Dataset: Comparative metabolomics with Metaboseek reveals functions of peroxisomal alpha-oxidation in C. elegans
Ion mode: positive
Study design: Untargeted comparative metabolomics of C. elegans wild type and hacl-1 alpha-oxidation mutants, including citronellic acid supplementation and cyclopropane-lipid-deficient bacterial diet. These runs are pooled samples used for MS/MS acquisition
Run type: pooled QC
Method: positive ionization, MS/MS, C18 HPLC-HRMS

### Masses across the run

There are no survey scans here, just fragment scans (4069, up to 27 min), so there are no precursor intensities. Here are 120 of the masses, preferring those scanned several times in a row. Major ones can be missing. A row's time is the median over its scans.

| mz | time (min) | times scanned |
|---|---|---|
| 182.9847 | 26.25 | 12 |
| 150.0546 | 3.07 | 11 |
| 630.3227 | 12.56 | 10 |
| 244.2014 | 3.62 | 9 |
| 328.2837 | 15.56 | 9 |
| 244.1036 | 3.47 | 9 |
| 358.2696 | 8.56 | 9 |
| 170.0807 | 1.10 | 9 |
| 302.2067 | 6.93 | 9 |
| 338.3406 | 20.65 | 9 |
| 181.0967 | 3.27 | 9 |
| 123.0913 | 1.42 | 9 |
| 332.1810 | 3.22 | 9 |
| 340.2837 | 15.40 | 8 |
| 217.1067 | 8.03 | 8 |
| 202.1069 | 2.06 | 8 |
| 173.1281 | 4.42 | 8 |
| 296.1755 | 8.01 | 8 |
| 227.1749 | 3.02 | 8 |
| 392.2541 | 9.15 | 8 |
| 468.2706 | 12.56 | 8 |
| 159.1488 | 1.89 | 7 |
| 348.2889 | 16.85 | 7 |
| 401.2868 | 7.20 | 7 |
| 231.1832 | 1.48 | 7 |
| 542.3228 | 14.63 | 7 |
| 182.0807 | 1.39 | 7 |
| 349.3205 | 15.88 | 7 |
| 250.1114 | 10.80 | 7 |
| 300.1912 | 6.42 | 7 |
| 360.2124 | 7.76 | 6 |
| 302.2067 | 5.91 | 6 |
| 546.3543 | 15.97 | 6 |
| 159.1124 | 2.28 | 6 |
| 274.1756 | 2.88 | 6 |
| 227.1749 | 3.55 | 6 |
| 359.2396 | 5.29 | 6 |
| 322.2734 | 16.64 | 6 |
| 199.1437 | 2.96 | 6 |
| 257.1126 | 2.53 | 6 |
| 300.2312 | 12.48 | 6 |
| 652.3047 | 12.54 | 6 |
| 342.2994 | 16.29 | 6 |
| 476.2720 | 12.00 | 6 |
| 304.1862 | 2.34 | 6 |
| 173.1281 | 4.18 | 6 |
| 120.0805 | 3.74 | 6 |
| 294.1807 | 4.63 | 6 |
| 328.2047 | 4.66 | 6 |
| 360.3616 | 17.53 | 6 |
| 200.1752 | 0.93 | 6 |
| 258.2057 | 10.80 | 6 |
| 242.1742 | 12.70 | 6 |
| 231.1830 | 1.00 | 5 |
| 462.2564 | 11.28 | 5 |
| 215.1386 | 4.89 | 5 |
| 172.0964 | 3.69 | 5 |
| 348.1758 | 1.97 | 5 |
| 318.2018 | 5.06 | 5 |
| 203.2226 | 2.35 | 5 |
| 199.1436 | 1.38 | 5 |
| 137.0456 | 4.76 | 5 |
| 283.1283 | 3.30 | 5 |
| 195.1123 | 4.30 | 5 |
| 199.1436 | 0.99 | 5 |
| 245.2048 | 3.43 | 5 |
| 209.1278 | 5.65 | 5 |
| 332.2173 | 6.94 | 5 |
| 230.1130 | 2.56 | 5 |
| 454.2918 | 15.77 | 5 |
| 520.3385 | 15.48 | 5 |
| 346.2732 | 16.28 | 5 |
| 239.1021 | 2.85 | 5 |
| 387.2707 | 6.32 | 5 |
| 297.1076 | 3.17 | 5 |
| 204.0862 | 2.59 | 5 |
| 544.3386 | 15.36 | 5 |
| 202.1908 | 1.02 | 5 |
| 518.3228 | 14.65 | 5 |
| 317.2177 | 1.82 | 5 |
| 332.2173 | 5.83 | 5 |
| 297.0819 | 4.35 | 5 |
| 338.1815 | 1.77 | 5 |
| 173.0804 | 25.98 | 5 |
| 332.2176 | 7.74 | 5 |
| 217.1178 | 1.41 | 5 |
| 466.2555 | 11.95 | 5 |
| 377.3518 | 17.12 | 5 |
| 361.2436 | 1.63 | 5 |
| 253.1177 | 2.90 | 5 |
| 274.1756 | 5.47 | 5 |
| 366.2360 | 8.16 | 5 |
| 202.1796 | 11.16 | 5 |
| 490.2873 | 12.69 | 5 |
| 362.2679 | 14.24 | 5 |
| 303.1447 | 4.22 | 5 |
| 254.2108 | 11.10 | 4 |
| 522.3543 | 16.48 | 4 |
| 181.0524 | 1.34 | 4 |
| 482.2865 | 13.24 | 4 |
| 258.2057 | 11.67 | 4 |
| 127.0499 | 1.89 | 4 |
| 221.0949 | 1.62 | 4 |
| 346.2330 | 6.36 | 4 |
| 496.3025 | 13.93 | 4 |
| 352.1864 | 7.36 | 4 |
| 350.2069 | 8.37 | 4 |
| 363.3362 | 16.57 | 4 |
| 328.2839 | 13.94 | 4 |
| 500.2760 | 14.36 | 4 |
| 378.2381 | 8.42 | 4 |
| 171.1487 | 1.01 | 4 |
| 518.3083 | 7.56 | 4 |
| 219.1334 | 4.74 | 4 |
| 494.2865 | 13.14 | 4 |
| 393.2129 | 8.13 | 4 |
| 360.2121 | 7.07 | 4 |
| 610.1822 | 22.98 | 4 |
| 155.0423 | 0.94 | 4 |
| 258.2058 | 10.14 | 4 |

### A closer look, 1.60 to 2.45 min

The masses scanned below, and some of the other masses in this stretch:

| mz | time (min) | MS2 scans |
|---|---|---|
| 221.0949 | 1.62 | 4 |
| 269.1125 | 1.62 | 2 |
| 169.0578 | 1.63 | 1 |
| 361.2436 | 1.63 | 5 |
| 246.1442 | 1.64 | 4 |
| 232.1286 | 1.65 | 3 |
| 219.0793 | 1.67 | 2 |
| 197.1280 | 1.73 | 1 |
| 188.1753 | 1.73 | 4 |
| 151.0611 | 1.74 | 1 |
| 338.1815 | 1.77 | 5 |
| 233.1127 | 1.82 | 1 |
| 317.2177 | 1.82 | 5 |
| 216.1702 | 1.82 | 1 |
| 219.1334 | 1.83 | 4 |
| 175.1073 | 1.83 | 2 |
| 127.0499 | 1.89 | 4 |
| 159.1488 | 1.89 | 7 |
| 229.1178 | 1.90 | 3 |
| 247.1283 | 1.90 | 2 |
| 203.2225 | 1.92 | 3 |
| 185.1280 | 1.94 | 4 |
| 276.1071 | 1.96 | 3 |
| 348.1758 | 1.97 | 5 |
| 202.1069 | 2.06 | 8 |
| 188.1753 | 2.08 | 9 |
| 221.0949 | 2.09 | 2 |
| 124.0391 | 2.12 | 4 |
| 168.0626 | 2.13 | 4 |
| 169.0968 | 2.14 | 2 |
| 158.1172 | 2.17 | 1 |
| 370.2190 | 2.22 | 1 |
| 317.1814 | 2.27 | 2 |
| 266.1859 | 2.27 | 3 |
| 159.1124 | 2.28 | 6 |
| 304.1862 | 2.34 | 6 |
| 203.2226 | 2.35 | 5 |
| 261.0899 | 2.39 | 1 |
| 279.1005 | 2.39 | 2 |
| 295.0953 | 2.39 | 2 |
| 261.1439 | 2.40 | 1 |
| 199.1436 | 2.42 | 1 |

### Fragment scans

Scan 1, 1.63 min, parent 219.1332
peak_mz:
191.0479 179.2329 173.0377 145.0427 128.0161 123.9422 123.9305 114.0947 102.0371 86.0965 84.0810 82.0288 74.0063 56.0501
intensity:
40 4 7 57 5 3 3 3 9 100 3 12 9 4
Assigned ions: 86.0965 C5H12N+, 82.0288 C4H4NO+. Likely formula C9H18N2O4 ([M+H]+, ion C9H19N2O4+). Confidence 0.70.

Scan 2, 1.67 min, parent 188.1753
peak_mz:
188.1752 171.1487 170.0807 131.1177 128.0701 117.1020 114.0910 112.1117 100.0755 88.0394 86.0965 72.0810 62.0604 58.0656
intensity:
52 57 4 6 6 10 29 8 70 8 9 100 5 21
C9H21N3O, seen as [M+H]+; assigned to N8-Acetylspermidine, CC(=O)NCCCCNCCCN. Confidence 0.92. Likely class: Carboximidic acids and derivatives.
Possible structures for C9H21N3O [M+H]+ (probability): N8-Acetylspermidine, CC(=O)NCCCCNCCCN 92%; not listed 8%

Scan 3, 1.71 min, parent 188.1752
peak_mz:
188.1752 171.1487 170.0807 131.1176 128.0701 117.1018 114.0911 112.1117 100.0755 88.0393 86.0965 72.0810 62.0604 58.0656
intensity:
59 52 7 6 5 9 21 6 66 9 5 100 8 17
C9H21N3O, seen as [M+H]+; assigned to N8-Acetylspermidine, CC(=O)NCCCCNCCCN. Confidence 0.92. Likely class: Carboximidic acids and derivatives.
Possible structures for C9H21N3O [M+H]+ (probability): N8-Acetylspermidine, CC(=O)NCCCCNCCCN 92%; not listed 8%

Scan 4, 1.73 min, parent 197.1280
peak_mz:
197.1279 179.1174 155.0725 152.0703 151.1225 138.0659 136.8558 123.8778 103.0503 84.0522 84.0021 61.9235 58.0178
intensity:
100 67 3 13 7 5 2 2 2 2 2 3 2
Likely formula C10H16N2O2 ([M+H]+, ion C10H17N2O2+). Confidence 0.95.

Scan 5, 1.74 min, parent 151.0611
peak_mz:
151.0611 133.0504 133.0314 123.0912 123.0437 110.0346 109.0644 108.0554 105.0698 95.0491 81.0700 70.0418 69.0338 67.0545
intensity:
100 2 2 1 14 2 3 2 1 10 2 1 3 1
Fragment formulas: 133.0504 C6H5N4+, 110.0346 C4H4N3O+, 108.0554 C5H6N3+, 69.0338 C4H5O+. Tentative composition C6H7N4O+.

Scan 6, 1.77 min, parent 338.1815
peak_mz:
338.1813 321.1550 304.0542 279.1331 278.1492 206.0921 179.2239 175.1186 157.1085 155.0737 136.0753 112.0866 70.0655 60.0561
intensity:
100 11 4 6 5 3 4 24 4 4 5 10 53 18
Peaks explained: 321.1550 C15H21N4O4+, 279.1331 C14H19N2O4+, 175.1186 C6H15N4O2+, 136.0753 C8H10NO+, 112.0866 C5H10N3+, 70.0655 C4H8N+. Tentatively Arginyltyrosine, N=C(N)NCCCC(N)C(=O)NC(Cc1ccc(O)cc1)C(=O)O or a related isomer (C15H23N5O4, [M+H]+). Confidence 0.51. Likely class: Carboxylic acids and derivatives.
Possible structures for C15H23N5O4 [M+H]+ (probability): Arginyltyrosine, N=C(N)NCCCC(N)C(=O)NC(Cc1ccc(O)cc1)C(=O)O 25%; Kyotorphin, N=C(N)NCCCC(NC(=O)C(N)Cc1ccc(O)cc1)C(=O)O 10%; not listed 65%

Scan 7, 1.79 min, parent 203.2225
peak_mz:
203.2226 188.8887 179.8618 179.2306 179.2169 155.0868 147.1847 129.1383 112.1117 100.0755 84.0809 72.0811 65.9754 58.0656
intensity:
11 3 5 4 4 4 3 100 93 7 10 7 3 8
Neutral formula C10H26N4 ([M+H]+); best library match Spermine, SMILES NCCCNCCCCNCCCN. Class: Organonitrogen compounds.

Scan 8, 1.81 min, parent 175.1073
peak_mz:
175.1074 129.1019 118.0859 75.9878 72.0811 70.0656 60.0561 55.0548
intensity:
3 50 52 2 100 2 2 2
Assigned ions: 129.1019 C6H13N2O+, 118.0859 C5H12NO2+, 72.0811 C4H10N+. Likely Gly-Val, CC(C)C(NC(=O)CN)C(=O)O or a close isomer (C7H14N2O3, [M+H]+). Confidence 0.81. Likely class: Carboxylic acids and derivatives.

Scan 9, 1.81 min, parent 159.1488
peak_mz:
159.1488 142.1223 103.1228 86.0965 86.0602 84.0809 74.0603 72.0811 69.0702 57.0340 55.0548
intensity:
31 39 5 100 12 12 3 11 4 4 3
The precursor loses H3N (ammonia) to 142.1223. Level 2: C3:0 Cadaverine | C8H18N2O | [M+H]+ | C(CCCN)CNC(=O)CC

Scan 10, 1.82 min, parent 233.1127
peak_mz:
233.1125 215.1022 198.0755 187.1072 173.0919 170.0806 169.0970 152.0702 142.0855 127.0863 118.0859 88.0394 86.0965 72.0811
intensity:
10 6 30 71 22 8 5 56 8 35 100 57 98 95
Level 3: related to the [M+H]+ ion of aspartylleucine, CC(C)CC(NC(=O)C(N)CC(=O)O)C(=O)O, with -CH2 (-14.0157 Da). So [M+H]+ of C9H16N2O5. Treat the relationship as a lead only.

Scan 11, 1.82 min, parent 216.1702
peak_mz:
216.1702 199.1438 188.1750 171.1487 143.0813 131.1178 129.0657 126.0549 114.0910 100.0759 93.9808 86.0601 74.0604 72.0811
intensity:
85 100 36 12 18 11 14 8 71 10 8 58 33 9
Composition C10H22N3O2+; not identified further. Confidence 0.99.
Possible structures for C10H21N3O2 [M+H]+ (probability): N-(4-acetamidobutyl)-4-aminobutanamide, CC(=O)NCCCCNC(=O)CCCN 29%; CC(=O)NCCCCNCCCNC=O (in silico) 12%; not listed 59%

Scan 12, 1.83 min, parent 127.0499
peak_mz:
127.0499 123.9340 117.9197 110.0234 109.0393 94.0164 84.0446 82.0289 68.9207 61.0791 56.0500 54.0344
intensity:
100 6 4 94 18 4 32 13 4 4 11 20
Neutral formula C5H6N2O2 ([M+H]+); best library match Thymine, SMILES c1(O)nc(O)ncc1C. Belongs to Organoheterocyclic compounds / Diazines.

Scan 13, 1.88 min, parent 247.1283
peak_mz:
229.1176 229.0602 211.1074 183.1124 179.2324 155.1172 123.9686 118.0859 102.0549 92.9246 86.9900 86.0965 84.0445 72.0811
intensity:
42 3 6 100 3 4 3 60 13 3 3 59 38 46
Tentatively H-glu-val-oh, CC(C)C(NC(=O)C(N)CCC(=O)O)C(=O)O or a related isomer (C10H18N2O5, [M+H]+). Confidence 0.65. Likely class: Carboxylic acids and derivatives.

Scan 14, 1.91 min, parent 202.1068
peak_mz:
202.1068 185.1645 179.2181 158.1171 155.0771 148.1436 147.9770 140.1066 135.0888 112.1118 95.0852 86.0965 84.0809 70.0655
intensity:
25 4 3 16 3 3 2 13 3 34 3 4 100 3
Assigned product ions: 158.1171 C8H16NO2+, 112.1118 C7H14N+, 84.0809 C5H10N+. Composition C9H16NO4+; not identified further. Confidence 0.99.

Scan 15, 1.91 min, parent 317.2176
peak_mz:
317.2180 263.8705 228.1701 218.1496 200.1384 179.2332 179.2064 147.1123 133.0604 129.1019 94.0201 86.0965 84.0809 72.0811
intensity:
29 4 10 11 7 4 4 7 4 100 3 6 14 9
Likely formula C14H28N4O4 ([M+H]+, ion C14H29N4O4+). Confidence 0.98. Likely class: Polypeptides.
Possible structures for C14H28N4O4 [M+H]+ (probability): Val-Lys-Ala, CC(NC(=O)C(CCCCN)NC(=O)C(N)C(C)C)C(=O)O 48%; not listed 52%

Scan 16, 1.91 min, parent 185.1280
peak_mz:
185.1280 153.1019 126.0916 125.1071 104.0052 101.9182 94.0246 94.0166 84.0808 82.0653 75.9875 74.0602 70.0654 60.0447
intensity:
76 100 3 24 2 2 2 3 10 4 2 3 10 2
Composition C9H17N2O2+; not identified further. Confidence 1.00.

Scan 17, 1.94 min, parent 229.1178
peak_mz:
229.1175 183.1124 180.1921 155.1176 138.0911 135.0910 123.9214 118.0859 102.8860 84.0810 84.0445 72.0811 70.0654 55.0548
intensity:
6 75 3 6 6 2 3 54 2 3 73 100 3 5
Appears at about the same time as scan 13, and the two masses fit one molecule, C10H18N2O5, as [M+H]+ there and [M+H-H2O]+ here. So this ion is probably C10H17N2O4+.

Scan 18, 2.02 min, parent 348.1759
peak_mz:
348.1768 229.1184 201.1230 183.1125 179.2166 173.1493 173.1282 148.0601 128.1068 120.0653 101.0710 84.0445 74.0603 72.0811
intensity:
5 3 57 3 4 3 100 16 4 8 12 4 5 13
Fragments: 201.1230 C9H17N2O3+, 173.1282 C8H17N2O2+, 148.0601 C5H10NO4+, 72.0811 C4H10N+. Tentatively Thr-Val-Glu, CC(C)C(NC(=O)C(N)C(C)O)C(=O)NC(CCC(=O)O)C(=O)O or a related isomer (C14H25N3O7, [M+H]+). Confidence 0.53.

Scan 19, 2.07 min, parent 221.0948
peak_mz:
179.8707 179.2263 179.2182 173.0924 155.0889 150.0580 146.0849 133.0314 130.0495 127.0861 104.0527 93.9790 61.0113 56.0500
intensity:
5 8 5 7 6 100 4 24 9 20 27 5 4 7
Tentatively Alanyl-methionine, CSCCC(NC(=O)C(C)N)C(=O)O or a related isomer (C8H16N2O3S, [M+H]+). Confidence 0.65. Likely class: Carboxylic acids and derivatives.

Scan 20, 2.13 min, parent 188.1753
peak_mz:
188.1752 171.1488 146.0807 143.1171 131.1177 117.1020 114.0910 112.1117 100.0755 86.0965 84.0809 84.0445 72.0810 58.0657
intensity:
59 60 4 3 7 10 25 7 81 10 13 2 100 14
Likely N8-Acetylspermidine, CC(=O)NCCCCNCCCN or a close isomer (C9H21N3O, [M+H]+). Confidence 0.72. Likely class: Carboximidic acids and derivatives.

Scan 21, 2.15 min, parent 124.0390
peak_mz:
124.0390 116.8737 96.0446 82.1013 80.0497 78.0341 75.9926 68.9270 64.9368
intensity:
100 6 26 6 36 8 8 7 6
Likely nicotinic acid, O=C(O)c1cccnc1 (C6H5NO2, [M+H]+). Confidence 0.85.
Possible structures for C6H5NO2 [M+H]+ (probability): nicotinic acid, O=C(O)c1cccnc1 85%; not listed 15%

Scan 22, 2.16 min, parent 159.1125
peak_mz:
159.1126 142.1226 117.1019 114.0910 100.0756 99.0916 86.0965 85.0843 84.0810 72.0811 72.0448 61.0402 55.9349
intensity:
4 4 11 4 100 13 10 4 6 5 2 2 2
Assigned product ions: 100.0756 C5H10NO+, 99.0916 C5H11N2+. [M+H]+ of C7H14N2O2; best candidate, uncertain: N-(3-acetamidopropyl)acetamide, CC(=O)NCCCNC(C)=O. Confidence 0.70. Likely class: Carboxylic acids and derivatives.
Possible structures for C7H14N2O2 [M+H]+ (probability): N-(3-acetamidopropyl)acetamide, CC(=O)NCCCNC(C)=O 70%; not listed 30%

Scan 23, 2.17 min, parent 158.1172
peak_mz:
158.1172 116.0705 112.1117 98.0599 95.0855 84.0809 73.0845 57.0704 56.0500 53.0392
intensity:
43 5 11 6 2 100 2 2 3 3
Assigned product ions: 116.0705 C5H10NO2+, 112.1117 C7H14N+, 98.0599 C5H8NO+, 84.0809 C5H10N+. Likely formula C8H15NO2 ([M+H]+, ion C8H16NO2+). Confidence 0.73.

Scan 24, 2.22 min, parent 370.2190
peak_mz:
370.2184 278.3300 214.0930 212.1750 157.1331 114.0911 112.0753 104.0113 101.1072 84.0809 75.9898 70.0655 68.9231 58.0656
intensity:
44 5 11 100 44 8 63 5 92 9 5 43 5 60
Tentative formulas, best first: C15H28N7O4+, score 0.10. Fragments with one fitting formula: 157.1331 C8H17N2O+, 114.0911 C6H12NO+, 112.0753 C6H10NO+, 101.1072 C5H13N2+, 84.0809 C5H10N+.

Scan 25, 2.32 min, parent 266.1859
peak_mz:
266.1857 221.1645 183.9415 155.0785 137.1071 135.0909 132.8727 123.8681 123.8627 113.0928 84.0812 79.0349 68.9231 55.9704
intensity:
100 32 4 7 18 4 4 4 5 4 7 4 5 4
Mass differences fit CH3NO to 221.1645. Fragments with one fitting formula: 137.1071 C8H13N2+.

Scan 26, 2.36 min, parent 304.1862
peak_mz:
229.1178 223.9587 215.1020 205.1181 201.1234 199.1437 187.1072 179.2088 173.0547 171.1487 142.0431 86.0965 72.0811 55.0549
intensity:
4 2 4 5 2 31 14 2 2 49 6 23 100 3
Tentatively Val-Val-Ser, CC(C)C(N)C(=O)NC(C(=O)NC(CO)C(=O)O)C(C)C or a related isomer (C13H25N3O5, [M+H]+). Confidence 0.68. Likely class: Polypeptides.

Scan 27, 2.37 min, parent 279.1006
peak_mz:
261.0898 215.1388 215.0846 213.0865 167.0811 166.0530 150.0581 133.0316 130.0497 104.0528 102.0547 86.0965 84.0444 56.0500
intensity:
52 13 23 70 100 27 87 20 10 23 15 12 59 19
Tentatively Glu-Met, CSCCC(NC(=O)C(N)CCC(=O)O)C(=O)O or a related isomer (C10H18N2O5S, [M+H]+). Confidence 0.52. Likely class: Carboxylic acids and derivatives.

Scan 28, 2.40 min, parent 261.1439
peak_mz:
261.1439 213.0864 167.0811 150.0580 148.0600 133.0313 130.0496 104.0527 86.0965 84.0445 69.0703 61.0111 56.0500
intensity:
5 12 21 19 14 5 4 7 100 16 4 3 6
Likely Leu-Glu, CC(C)CC(N)C(=O)NC(CCC(=O)O)C(=O)O or a close isomer (C11H20N2O5, [M+H]+). Confidence 0.84. Likely class: Carboxylic acids and derivatives.

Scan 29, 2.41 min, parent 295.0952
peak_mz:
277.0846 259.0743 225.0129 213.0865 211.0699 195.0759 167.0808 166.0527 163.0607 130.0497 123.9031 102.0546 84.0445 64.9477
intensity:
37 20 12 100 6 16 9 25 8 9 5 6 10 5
Fragment formulas: 277.0846 C10H17N2O5S+, 259.0743 C10H15N2O4S+, 213.0865 C9H13N2O4+, 166.0527 C5H12NO3S+. Tentatively C[S+]([O-])CCC(NC(=O)C(N)CCC(=O)O)C(=O)O or a related isomer (C10H18N2O6S, [M+H]+). Confidence 0.52.
Possible structures for C10H18N2O6S [M+H]+ (probability): C[S+]([O-])CCC(NC(=O)C(N)CCC(=O)O)C(=O)O 39%; not listed 61%

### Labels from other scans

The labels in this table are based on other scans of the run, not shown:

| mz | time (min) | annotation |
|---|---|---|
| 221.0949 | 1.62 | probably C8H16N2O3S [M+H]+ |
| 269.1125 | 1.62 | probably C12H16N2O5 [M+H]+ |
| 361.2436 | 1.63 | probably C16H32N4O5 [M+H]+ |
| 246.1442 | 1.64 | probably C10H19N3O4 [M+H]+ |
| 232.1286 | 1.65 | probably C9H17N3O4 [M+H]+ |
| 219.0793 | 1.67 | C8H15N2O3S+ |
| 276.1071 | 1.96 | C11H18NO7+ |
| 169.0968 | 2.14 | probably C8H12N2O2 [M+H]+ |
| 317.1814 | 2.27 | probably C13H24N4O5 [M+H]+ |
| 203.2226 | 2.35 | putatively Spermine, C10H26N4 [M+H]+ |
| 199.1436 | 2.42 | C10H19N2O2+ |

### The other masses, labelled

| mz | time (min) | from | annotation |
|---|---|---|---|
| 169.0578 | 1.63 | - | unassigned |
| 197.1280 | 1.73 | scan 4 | probably C10H16N2O2 [M+H]+ |
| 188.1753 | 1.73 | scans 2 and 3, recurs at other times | N8-Acetylspermidine, C9H21N3O [M+H]+ (perhaps background, or a peak's tail) |
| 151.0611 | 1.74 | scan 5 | tentatively C6H7N4O+ |
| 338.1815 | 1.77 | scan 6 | tentatively Arginyltyrosine or an isomer, C15H23N5O4 [M+H]+ |
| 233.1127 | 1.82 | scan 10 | probably C9H16N2O5 [M+H]+ |
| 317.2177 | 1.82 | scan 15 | probably C14H28N4O4 [M+H]+ |
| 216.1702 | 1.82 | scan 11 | C10H22N3O2+ |
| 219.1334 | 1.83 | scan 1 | probably C9H18N2O4 [M+H]+ |
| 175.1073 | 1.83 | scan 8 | likely Gly-Val or an isomer, C7H14N2O3 [M+H]+ |
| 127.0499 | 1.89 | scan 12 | putatively Thymine, C5H6N2O2 [M+H]+ |
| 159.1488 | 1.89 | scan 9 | putatively C3:0 Cadaverine, C8H18N2O [M+H]+ |
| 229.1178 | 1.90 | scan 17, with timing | probably [M+H-H2O]+ of the molecule that gives 247.1283 (tentatively H-glu-val-oh or an isomer) |
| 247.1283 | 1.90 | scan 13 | tentatively H-glu-val-oh or an isomer, C10H18N2O5 [M+H]+ |
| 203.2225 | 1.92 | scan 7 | putatively Spermine, C10H26N4 [M+H]+ |
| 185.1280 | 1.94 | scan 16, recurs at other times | C9H17N2O2+ (perhaps background, or a peak's tail) |
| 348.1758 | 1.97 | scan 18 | tentatively Thr-Val-Glu or an isomer, C14H25N3O7 [M+H]+ |
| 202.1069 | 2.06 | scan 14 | C9H16NO4+ |
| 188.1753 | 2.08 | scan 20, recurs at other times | likely N8-Acetylspermidine or an isomer, C9H21N3O [M+H]+ (perhaps background, or a peak's tail) |
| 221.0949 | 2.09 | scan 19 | tentatively Alanyl-methionine or an isomer, C8H16N2O3S [M+H]+ |
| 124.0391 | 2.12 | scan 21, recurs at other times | likely nicotinic acid, C6H5NO2 [M+H]+ (perhaps background, or a peak's tail) |
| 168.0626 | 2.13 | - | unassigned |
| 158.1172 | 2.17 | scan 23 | probably C8H15NO2 [M+H]+ |
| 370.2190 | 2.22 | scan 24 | unassigned |
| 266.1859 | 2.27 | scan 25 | unassigned |
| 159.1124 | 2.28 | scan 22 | tentatively N-(3-acetamidopropyl)acetamide, C7H14N2O2 [M+H]+ |
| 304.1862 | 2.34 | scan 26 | tentatively Val-Val-Ser or an isomer, C13H25N3O5 [M+H]+ |
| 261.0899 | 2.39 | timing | probably [M+H-H2O]+ of the molecule that gives 279.1005 (tentatively Glu-Met or an isomer) |
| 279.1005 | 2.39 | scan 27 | tentatively Glu-Met or an isomer, C10H18N2O5S [M+H]+ |
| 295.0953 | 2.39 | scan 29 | tentatively C[S+]([O-])CCC(NC(=O)C(N)CCC(=O)O)C(=O)O or an isomer, C10H18N2O6S [M+H]+ |
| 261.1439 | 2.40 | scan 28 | likely Leu-Glu or an isomer, C11H20N2O5 [M+H]+ |

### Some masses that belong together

- At 1.90 min, 2 masses probably come from one molecule, tentatively H-glu-val-oh or an isomer (C10H18N2O5): 247.1283 [M+H]+ and 229.1178 [M+H-H2O]+.
- At 2.39 min, 2 masses probably come from one molecule, tentatively Glu-Met or an isomer (C10H18N2O5S): 279.1005 [M+H]+ and 261.0899 [M+H-H2O]+.